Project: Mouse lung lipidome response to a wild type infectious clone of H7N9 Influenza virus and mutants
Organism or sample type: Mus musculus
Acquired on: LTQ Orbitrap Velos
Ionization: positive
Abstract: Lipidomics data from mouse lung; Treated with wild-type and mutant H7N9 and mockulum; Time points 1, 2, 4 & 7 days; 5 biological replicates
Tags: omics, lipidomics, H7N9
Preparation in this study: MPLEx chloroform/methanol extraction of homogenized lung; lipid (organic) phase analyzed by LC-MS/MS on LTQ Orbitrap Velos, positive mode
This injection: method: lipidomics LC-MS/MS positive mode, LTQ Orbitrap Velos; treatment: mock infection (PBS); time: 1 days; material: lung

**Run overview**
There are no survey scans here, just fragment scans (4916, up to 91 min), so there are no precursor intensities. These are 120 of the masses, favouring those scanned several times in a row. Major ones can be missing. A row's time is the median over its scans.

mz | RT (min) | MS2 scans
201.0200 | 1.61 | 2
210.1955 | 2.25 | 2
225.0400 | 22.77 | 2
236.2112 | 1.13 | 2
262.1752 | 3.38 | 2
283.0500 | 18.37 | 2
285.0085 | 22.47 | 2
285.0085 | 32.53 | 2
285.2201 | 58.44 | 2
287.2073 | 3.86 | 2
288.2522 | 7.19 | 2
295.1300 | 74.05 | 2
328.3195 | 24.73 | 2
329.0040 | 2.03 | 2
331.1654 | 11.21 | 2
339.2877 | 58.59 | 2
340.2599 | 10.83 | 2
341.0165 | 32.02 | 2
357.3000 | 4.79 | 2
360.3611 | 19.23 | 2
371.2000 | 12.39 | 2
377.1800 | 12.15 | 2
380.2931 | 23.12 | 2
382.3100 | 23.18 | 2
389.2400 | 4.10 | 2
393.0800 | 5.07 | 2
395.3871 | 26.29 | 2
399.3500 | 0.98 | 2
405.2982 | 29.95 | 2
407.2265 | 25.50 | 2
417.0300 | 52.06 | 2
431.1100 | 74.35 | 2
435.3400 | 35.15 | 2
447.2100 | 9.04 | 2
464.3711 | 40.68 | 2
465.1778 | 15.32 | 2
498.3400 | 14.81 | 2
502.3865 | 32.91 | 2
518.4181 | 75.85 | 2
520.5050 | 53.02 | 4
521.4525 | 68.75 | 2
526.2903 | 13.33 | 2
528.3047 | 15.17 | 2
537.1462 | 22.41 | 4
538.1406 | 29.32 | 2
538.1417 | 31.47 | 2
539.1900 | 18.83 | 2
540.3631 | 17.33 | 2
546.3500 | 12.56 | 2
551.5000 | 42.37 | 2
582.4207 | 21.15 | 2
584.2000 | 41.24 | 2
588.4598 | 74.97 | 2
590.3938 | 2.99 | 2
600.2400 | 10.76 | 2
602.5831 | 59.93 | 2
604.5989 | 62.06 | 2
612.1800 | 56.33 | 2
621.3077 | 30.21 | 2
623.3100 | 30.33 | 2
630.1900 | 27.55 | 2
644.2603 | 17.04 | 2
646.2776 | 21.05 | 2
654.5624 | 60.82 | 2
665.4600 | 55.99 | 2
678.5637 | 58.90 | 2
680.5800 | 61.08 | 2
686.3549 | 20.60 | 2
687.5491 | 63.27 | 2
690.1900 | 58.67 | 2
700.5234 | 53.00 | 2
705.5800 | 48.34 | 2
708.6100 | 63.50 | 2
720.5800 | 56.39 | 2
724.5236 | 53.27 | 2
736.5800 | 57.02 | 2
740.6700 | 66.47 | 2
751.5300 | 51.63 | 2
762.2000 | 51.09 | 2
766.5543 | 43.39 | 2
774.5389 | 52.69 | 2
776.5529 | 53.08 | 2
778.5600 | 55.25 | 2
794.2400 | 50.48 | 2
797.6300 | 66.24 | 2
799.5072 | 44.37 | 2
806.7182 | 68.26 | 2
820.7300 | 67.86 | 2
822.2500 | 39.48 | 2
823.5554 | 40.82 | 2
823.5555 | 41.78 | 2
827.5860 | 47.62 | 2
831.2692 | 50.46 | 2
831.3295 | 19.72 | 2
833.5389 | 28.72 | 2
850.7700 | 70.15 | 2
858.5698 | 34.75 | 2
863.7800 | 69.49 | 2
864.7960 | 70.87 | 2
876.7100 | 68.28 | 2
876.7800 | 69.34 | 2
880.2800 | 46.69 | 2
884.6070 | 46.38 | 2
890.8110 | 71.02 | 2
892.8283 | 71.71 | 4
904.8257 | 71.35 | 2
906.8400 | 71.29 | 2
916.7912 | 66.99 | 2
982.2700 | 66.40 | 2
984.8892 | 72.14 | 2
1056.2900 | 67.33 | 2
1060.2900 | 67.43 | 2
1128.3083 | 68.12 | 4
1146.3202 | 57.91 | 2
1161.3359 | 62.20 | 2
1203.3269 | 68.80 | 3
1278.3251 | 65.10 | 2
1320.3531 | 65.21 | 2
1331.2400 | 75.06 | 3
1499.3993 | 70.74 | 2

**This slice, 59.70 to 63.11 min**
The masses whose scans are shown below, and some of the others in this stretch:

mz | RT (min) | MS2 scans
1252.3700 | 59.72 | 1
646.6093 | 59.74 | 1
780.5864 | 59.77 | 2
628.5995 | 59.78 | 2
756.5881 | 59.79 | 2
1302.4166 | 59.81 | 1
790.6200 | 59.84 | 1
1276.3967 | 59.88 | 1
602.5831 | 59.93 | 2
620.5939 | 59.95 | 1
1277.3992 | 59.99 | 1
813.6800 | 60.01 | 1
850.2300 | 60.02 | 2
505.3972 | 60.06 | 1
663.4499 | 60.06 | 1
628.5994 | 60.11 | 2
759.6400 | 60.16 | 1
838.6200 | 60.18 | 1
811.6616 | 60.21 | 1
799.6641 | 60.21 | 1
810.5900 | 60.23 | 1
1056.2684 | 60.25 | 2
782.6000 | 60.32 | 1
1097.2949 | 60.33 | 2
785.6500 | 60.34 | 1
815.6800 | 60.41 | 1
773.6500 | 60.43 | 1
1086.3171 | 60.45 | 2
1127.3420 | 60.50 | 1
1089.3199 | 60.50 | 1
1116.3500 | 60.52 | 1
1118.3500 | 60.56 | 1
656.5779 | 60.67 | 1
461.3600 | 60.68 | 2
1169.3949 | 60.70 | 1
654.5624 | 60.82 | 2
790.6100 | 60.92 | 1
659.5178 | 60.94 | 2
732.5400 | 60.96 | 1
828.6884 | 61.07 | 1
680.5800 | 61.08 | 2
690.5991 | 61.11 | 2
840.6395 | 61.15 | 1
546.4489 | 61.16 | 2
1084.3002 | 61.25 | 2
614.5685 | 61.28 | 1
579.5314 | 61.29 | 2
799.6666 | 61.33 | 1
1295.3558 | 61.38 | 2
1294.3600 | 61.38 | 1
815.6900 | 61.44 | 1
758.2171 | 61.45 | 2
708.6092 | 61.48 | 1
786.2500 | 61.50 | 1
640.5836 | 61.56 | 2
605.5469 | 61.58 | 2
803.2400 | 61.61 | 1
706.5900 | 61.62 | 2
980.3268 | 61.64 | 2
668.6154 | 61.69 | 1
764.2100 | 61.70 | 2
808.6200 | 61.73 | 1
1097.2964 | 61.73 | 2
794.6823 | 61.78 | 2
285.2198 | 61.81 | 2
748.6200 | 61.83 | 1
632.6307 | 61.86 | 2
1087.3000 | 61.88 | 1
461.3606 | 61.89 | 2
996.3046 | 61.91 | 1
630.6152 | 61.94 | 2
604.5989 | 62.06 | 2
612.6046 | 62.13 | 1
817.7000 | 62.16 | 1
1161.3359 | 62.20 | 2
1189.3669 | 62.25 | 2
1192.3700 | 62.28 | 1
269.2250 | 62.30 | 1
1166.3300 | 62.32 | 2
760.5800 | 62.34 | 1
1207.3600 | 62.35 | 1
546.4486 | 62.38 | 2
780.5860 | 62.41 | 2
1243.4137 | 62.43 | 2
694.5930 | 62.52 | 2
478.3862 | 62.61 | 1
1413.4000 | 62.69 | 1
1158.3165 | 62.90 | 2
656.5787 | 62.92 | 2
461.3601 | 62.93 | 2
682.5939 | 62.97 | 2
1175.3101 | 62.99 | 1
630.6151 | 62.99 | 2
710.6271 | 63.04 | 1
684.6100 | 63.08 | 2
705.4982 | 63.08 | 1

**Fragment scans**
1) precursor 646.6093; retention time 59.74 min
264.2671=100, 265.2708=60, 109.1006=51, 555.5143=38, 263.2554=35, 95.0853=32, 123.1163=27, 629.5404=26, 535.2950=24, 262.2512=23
Tentatively the lipid Cer 42:3;O2 (C42H79NO3, [M+H]+).
Peaks:
- m/z 95.0853 C7H11+
- m/z 109.1006 C8H13+
- m/z 123.1163 C9H15+
- m/z 262.2512 C18H32N+
- m/z 264.2671 C18H34N+

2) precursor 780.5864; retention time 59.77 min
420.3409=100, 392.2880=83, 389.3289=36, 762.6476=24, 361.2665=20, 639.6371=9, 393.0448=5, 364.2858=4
Best ion formula, uncertain: C45H83NO7P+.

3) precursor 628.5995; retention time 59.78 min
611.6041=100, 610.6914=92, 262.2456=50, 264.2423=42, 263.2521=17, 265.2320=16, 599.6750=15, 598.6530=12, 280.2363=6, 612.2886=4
Composition C42H78NO2+; not identified further. This scan alone may not settle the call. Much of the strong signal is not assigned to this ion.

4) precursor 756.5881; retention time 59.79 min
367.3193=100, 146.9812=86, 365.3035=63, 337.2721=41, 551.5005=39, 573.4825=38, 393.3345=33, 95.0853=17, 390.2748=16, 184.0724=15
Best ion formula, uncertain: C43H83NO7P+.
Peaks:
- m/z 95.0853 C7H11+
- m/z 184.0724 C5H15NO4P+
- m/z 337.2721 C21H37O3+
- m/z 365.3035 C23H41O3+
- m/z 367.3193 C23H43O3+
- m/z 390.2748 C20H41NO4P+
- m/z 393.3345 C25H45O3+
- m/z 551.5005 C35H67O4+
- m/z 573.4825 C37H65O4+

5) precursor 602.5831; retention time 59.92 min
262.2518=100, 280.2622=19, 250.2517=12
Composition C40H76NO2+; not identified further. Class: Fatty Acyls.
Peaks:
- m/z 250.2517 C17H32N+
- m/z 262.2518 C18H32N+
- m/z 280.2622 C18H34NO+

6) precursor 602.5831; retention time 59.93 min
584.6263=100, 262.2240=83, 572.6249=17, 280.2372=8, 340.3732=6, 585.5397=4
Composition C40H76NO2+; not identified further. This scan alone may not settle the call. Much of the strong signal is not assigned to this ion.

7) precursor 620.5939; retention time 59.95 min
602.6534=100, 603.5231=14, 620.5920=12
Best ion formula, uncertain: C40H78NO3+. This ion alone may not settle the call. Much of the strong signal is not assigned to this ion.

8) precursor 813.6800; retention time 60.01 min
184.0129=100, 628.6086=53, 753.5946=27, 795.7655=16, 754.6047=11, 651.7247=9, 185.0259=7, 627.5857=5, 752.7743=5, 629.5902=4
Likely the lipid SM 42:2;O2 (C47H93N2O6P, [M+H]+). This scan alone may not settle the call.
Peaks:
- m/z 754.6047 C44H85NO6P+ loss of C3H9N

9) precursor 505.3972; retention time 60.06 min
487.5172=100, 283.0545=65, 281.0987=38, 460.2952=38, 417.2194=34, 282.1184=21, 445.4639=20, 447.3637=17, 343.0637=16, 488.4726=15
Likely siloxane background ion. This scan alone may not settle the call.

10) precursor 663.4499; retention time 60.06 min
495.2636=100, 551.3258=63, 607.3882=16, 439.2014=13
[M+H]+ of C42H63O4P, probably Tris(2,4-di-tert-butylphenyl)phosphate, CC(C)(C)c1ccc(OP(=O)(Oc2ccc(C(C)(C)C)cc2C(C)(C)C)Oc2ccc(C(C)(C)C)cc2C(C)(C)C)c(C(C)(C)C)c1.
Structure candidates for C42H63O4P [M+H]+, most likely first:
- Tris(2,4-di-tert-butylphenyl)phosphate, CC(C)(C)c1ccc(OP(=O)(Oc2ccc(C(C)(C)C)cc2C(C)(C)C)Oc2ccc(C(C)(C)C)cc2C(C)(C)C)c(C(C)(C)C)c1 0.80
- tris(3,5-ditert-butylphenyl) phosphate, CC(C)(C)c1cc(OP(=O)(Oc2cc(C(C)(C)C)cc(C(C)(C)C)c2)Oc2cc(C(C)(C)C)cc(C(C)(C)C)c2)cc(C(C)(C)C)c1 0.04
- none of these 0.16
Peaks:
- m/z 439.2014 C26H32O4P+
- m/z 495.2636 C30H40O4P+
- m/z 551.3258 C34H48O4P+
- m/z 607.3882 C38H56O4P+ loss of C4H8

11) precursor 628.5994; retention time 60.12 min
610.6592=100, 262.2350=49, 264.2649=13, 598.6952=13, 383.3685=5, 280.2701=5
Composition C42H78NO2+; not identified further. This scan alone may not settle the call. Much of the strong signal is not assigned to this ion.

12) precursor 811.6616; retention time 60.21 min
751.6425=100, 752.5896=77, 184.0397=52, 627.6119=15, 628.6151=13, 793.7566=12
Best ion formula, uncertain: C45H93N2NaO6P+. This scan alone may not settle the call.
Peaks:
- m/z 627.6119 C40H80N2NaO+
- m/z 751.6425 C43H89N2NaO4P+ loss of C2H4O2
- m/z 752.5896 C42H84NNaO6P+ loss of C3H9N

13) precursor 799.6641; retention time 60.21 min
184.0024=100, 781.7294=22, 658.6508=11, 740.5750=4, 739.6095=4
Composition C46H92N2O6P+; not identified further.

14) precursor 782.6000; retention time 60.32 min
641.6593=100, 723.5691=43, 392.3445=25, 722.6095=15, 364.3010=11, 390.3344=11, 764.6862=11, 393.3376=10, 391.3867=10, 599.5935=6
Best ion formula, uncertain: C45H85NO7P+.

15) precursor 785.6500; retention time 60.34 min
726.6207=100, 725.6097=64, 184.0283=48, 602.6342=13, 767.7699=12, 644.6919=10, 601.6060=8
Best ion formula, uncertain: C45H90N2O6P+. This scan alone may not settle the call.

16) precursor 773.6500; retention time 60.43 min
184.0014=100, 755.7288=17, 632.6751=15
Best ion formula, uncertain: C44H90N2O6P+. This scan alone may not settle the call.

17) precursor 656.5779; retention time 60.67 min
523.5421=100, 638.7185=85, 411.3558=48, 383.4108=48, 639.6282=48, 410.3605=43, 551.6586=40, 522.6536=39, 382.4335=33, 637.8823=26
Best ion formula, uncertain: C39H78NO6+.

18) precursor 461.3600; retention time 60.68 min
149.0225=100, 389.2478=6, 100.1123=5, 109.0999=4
Ion C29H49O4+, likely [M+H]+ of C29H48O4; structure open. Class: Benzene and substituted derivatives. This scan alone may not settle the call.
Structure candidates for C29H48O4 [M+H]+, most likely first:
- 1-O-decyl 2-O-undecyl benzene-1,2-dicarboxylate, CCCCCCCCCCCOC(=O)c1ccccc1C(=O)OCCCCCCCCCC 0.13
- 2-henicosoxycarbonylbenzoic acid, CCCCCCCCCCCCCCCCCCCCCOC(=O)c1ccccc1C(=O)O 0.08
- none of these 0.79
Peaks:
- m/z 109.0999 C8H13+
- m/z 149.0225 C8H5O3+

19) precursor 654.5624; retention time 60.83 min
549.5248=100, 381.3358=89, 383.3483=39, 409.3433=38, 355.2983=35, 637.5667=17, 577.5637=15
Ion C39H76NO6+, likely [M+NH4]+ of C39H72O6; structure open. This scan alone may not settle the call.
Peaks:
- m/z 355.2983 C25H39O+
- m/z 381.3358 C24H45O3+
- m/z 549.5248 C36H69O3+

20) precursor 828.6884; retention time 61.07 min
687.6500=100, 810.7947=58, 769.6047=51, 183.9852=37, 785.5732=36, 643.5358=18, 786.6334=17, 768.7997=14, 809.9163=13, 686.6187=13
Tentatively the lipid HexCer 42:0;O4 (C48H95NO10, [M+H-H2O]+).

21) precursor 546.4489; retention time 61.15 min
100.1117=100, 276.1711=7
Composition C34H60NO4+; not identified further. This scan alone may not settle the call.
Peaks:
- m/z 100.1117 C6H14N+

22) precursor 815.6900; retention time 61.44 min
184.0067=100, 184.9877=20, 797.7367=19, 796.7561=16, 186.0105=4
Best ion formula, uncertain: C47H96N2O6P+.

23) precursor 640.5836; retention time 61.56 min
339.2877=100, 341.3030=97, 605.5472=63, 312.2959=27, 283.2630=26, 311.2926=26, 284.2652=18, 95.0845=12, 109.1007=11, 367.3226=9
Lipid: DG 18:0_18:1 (C39H74O5, [M+NH4]+).
Peaks:
- m/z 95.0845 C7H11+
- m/z 109.1007 C8H13+
- m/z 283.2630 C18H35O2+
- m/z 311.2926 C20H39O2+
- m/z 339.2877 C21H39O3+
- m/z 341.3030 C21H41O3+
- m/z 605.5472 C39H73O4+ loss of H2O + NH3

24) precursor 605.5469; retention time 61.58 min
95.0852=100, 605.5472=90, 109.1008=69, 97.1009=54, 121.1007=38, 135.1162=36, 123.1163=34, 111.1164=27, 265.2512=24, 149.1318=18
Appears at about the same time as scan 23, and the two masses fit one molecule, C39H74O5, as [M+NH4]+ there and [M+H-H2O]+ here. The ion is then C39H73O4+.
Peaks:
- m/z 95.0852 C7H11+
- m/z 97.1009 C7H13+
- m/z 109.1008 C8H13+
- m/z 111.1164 C8H15+
- m/z 121.1007 C9H13+
- m/z 123.1163 C9H15+
- m/z 135.1162 C10H15+
- m/z 149.1318 C11H17+
- m/z 265.2512 C18H33O+
- m/z 605.5472 C39H73O4+ precursor

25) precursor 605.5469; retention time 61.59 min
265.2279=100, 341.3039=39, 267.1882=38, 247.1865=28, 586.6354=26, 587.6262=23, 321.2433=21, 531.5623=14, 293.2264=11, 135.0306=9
Appears at about the same time as scan 23, and the two masses fit one molecule, C39H74O5, as [M+NH4]+ there and [M+H-H2O]+ here. That would make the ion C39H73O4+.

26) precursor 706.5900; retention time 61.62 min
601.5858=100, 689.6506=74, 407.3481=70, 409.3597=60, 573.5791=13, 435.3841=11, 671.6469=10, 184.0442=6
Composition C43H80NO6+; not identified further. This scan alone may not settle the call.

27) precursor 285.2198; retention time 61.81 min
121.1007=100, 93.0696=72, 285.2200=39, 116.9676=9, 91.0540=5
Composition C20H29O+; not identified further. Class: Prenol lipids.
Peaks:
- m/z 91.0540 C7H7+
- m/z 93.0696 C7H9+
- m/z 121.1007 C9H13+
- m/z 285.2200 C20H29O+ precursor

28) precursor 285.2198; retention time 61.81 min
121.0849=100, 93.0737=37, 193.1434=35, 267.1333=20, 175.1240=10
Composition C20H29O+; not identified further. This scan alone may not settle the call. Much of the strong signal is not assigned to this ion.

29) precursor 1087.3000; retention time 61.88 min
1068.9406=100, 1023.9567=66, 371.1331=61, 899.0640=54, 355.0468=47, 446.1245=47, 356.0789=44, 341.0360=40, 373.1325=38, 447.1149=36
Best ion formula, uncertain: C52H56NaO24+.

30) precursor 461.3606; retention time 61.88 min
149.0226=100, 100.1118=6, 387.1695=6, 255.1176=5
Ion C29H49O4+, likely [M+H]+ of C29H48O4; structure open. Class: Benzene and substituted derivatives.
Structure candidates for C29H48O4 [M+H]+, most likely first:
- 1-O-decyl 2-O-undecyl benzene-1,2-dicarboxylate, CCCCCCCCCCCOC(=O)c1ccccc1C(=O)OCCCCCCCCCC 0.16
- 2-henicosoxycarbonylbenzoic acid, CCCCCCCCCCCCCCCCCCCCCOC(=O)c1ccccc1C(=O)O 0.10
- 2-O-heptan-2-yl 1-O-tetradecyl benzene-1,2-dicarboxylate, CCCCCCCCCCCCCCOC(=O)c1ccccc1C(=O)OC(C)CCCCC 0.03
- none of these 0.71
Peaks:
- m/z 149.0226 C8H5O3+

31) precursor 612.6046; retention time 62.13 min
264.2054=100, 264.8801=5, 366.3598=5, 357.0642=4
Best ion formula, uncertain: C42H78NO+. This ion alone may not settle the call. Much of the strong signal is not assigned to this ion.

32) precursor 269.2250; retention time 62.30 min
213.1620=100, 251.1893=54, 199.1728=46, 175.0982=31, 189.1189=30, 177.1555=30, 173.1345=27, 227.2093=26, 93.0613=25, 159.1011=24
Best ion formula, uncertain: C20H29+. Much of the strong signal is not assigned to this ion.

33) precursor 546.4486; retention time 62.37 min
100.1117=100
Best ion formula, uncertain: C34H60NO4+.
Peaks:
- m/z 100.1117 C6H14N+

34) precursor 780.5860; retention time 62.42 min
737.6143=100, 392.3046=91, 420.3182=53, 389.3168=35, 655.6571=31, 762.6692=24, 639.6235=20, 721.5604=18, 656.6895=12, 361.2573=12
Best ion formula, uncertain: C45H83NO7P+.

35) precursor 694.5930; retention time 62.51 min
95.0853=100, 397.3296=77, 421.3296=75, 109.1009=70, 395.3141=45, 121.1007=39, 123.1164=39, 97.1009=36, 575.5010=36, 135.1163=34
Best ion formula, uncertain: C42H80NO6+.
Peaks:
- m/z 95.0853 C7H11+
- m/z 97.1009 C7H13+
- m/z 109.1009 C8H13+
- m/z 121.1007 C9H13+
- m/z 123.1164 C9H15+
- m/z 135.1163 C10H15+
- m/z 395.3141 C24H43O4+
- m/z 397.3296 C24H45O4+
- m/z 421.3296 C26H45O4+
- m/z 575.5010 C37H67O4+

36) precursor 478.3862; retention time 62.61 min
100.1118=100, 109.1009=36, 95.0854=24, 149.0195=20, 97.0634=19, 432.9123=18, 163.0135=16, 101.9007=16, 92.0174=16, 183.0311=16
Best ion formula, uncertain: C29H52NO4+.

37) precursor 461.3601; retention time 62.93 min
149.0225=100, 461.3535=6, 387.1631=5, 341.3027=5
Ion C29H49O4+, likely [M+H]+ of C29H48O4; structure open. Class: Benzene and substituted derivatives. This scan alone may not settle the call.
Structure candidates for C29H48O4 [M+H]+, most likely first:
- 1-O-decyl 2-O-undecyl benzene-1,2-dicarboxylate, CCCCCCCCCCCOC(=O)c1ccccc1C(=O)OCCCCCCCCCC 0.13
- 2-henicosoxycarbonylbenzoic acid, CCCCCCCCCCCCCCCCCCCCCOC(=O)c1ccccc1C(=O)O 0.08
- none of these 0.79
Peaks:
- m/z 149.0225 C8H5O3+
- m/z 341.3027 C21H41O3+

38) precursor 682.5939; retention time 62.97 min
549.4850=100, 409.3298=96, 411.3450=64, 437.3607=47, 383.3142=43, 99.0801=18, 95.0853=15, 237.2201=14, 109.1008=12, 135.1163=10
Level 3: TG 38:1 | C41H76O6 | [M+NH4]+.
Peaks:
- m/z 95.0853 C7H11+
- m/z 99.0801 C6H11O+
- m/z 109.1008 C8H13+
- m/z 135.1163 C10H15+
- m/z 237.2201 C16H29O+
- m/z 383.3142 C23H43O4+
- m/z 409.3298 C25H45O4+
- m/z 411.3450 C25H47O4+
- m/z 437.3607 C27H49O4+
- m/z 549.4850 C35H65O4+

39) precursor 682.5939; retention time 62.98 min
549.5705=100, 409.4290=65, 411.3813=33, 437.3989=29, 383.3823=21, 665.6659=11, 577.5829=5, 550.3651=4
Composition C41H80NO6+; not identified further. This scan alone may not settle the call.

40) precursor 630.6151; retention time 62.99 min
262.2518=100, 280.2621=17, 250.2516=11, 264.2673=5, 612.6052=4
Tentatively the lipid Cer 42:2;O2 (C42H81NO3, [M+H-H2O]+).
Peaks:
- m/z 250.2516 C17H32N+
- m/z 262.2518 C18H32N+
- m/z 264.2673 C18H34N+
- m/z 280.2621 C18H34NO+
- m/z 612.6052 C42H78NO+ loss of H2O

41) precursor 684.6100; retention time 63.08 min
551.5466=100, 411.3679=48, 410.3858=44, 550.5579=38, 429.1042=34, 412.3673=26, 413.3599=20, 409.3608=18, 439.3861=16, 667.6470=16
Best ion formula, uncertain: C41H82NO6+.

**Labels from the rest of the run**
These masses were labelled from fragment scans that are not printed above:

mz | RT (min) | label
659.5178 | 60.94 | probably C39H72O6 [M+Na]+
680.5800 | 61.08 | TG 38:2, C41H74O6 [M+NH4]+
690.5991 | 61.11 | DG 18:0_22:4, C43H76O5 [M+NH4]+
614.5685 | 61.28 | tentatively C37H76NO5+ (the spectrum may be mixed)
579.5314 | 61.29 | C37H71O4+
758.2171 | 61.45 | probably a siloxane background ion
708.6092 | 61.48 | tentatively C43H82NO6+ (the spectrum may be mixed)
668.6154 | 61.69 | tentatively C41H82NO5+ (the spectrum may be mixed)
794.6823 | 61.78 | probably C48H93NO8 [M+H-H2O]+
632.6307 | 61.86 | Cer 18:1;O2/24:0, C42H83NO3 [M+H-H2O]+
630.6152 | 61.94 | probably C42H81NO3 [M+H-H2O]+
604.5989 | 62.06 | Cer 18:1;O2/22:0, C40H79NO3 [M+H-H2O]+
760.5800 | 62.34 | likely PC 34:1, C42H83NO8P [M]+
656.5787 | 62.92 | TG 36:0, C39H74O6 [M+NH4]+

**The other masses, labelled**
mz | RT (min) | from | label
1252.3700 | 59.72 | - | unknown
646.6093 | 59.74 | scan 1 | tentatively Cer 42:3;O2, C42H79NO3 [M+H]+
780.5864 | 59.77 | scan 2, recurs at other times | tentatively C45H83NO7P+ (perhaps background, or a peak's tail)
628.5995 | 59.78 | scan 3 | probably C42H78NO2+ (the spectrum may be mixed)
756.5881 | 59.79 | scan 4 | tentatively C43H83NO7P+
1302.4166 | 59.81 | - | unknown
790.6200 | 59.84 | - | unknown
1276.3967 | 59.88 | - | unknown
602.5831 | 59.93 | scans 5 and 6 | C40H76NO2+
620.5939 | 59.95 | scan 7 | tentatively C40H78NO3+ (the spectrum may be mixed)
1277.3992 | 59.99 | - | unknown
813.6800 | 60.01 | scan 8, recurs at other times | likely SM 42:2;O2, C47H93N2O6P [M+H]+ (perhaps background, or a peak's tail)
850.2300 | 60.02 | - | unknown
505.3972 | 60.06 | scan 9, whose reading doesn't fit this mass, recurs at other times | unknown (perhaps background, or a peak's tail)
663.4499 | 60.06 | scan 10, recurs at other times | likely Tris(2,4-di-tert-butylphenyl)phosphate, C42H63O4P [M+H]+, usually a lab contaminant (perhaps background, or a peak's tail)
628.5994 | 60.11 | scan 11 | probably C42H78NO2+ (the spectrum may be mixed)
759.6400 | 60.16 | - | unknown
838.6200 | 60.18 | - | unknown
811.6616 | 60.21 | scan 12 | tentatively C45H93N2NaO6P+
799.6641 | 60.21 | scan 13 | probably C46H92N2O6P+
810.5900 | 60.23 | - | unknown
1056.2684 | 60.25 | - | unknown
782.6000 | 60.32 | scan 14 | tentatively C45H85NO7P+
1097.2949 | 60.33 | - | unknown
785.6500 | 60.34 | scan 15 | tentatively C45H90N2O6P+
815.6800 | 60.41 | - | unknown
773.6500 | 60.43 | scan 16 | tentatively C44H90N2O6P+
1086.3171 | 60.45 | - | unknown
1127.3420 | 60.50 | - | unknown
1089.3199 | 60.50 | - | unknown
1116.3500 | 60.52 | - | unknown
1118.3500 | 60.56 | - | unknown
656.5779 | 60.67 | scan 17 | tentatively C39H78NO6+
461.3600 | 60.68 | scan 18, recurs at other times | probably C29H48O4 [M+H]+ (perhaps background, or a peak's tail)
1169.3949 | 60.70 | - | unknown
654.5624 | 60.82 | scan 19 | probably C39H72O6 [M+NH4]+
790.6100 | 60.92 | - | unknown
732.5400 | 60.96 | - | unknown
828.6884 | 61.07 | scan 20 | tentatively HexCer 42:0;O4, C48H95NO10 [M+H-H2O]+
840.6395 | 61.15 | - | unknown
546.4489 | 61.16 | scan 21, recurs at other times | probably C34H60NO4+ (perhaps background, or a peak's tail)
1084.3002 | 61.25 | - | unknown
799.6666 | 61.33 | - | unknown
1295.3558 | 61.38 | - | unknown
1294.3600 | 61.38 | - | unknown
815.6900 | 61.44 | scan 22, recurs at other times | tentatively C47H96N2O6P+ (perhaps background, or a peak's tail)
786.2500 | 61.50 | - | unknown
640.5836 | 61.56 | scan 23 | DG 18:0_18:1, C39H74O5 [M+NH4]+
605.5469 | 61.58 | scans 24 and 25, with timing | probably [M+H-H2O]+ of the molecule that gives 640.5836 (DG 18:0_18:1)
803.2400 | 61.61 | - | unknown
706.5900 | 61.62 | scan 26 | probably C43H80NO6+
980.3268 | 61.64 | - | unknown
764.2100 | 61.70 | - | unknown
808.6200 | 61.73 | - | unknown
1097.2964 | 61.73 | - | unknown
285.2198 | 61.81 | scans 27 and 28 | C20H29O+
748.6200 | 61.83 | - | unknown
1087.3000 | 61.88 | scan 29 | tentatively C52H56NaO24+
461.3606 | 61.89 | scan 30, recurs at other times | probably C29H48O4 [M+H]+ (perhaps background, or a peak's tail)
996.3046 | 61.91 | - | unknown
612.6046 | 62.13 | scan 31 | tentatively C42H78NO+ (the spectrum may be mixed)
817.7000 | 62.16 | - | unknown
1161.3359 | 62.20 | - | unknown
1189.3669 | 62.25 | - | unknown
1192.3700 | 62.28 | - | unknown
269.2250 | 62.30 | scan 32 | tentatively C20H29+ (the spectrum may be mixed)
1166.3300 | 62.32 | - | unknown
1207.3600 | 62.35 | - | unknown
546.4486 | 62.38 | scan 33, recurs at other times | tentatively C34H60NO4+ (perhaps background, or a peak's tail)
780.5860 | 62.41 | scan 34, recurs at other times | tentatively C45H83NO7P+ (perhaps background, or a peak's tail)
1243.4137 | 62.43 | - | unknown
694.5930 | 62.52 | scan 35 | tentatively C42H80NO6+
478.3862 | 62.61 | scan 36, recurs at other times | tentatively C29H52NO4+ (perhaps background, or a peak's tail)
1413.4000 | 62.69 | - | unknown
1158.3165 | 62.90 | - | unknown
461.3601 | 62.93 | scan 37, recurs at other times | probably C29H48O4 [M+H]+ (perhaps background, or a peak's tail)
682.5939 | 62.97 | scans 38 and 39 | TG 38:1, C41H76O6 [M+NH4]+
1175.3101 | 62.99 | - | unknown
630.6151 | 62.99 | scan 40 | tentatively Cer 42:2;O2, C42H81NO3 [M+H-H2O]+
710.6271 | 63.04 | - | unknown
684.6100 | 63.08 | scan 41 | tentatively C41H82NO6+
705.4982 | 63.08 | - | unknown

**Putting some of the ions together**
- At 61.56 min, 2 masses probably come from one molecule, DG 18:0_18:1 (C39H74O5): 640.5836 [M+NH4]+ and 605.5469 [M+H-H2O]+.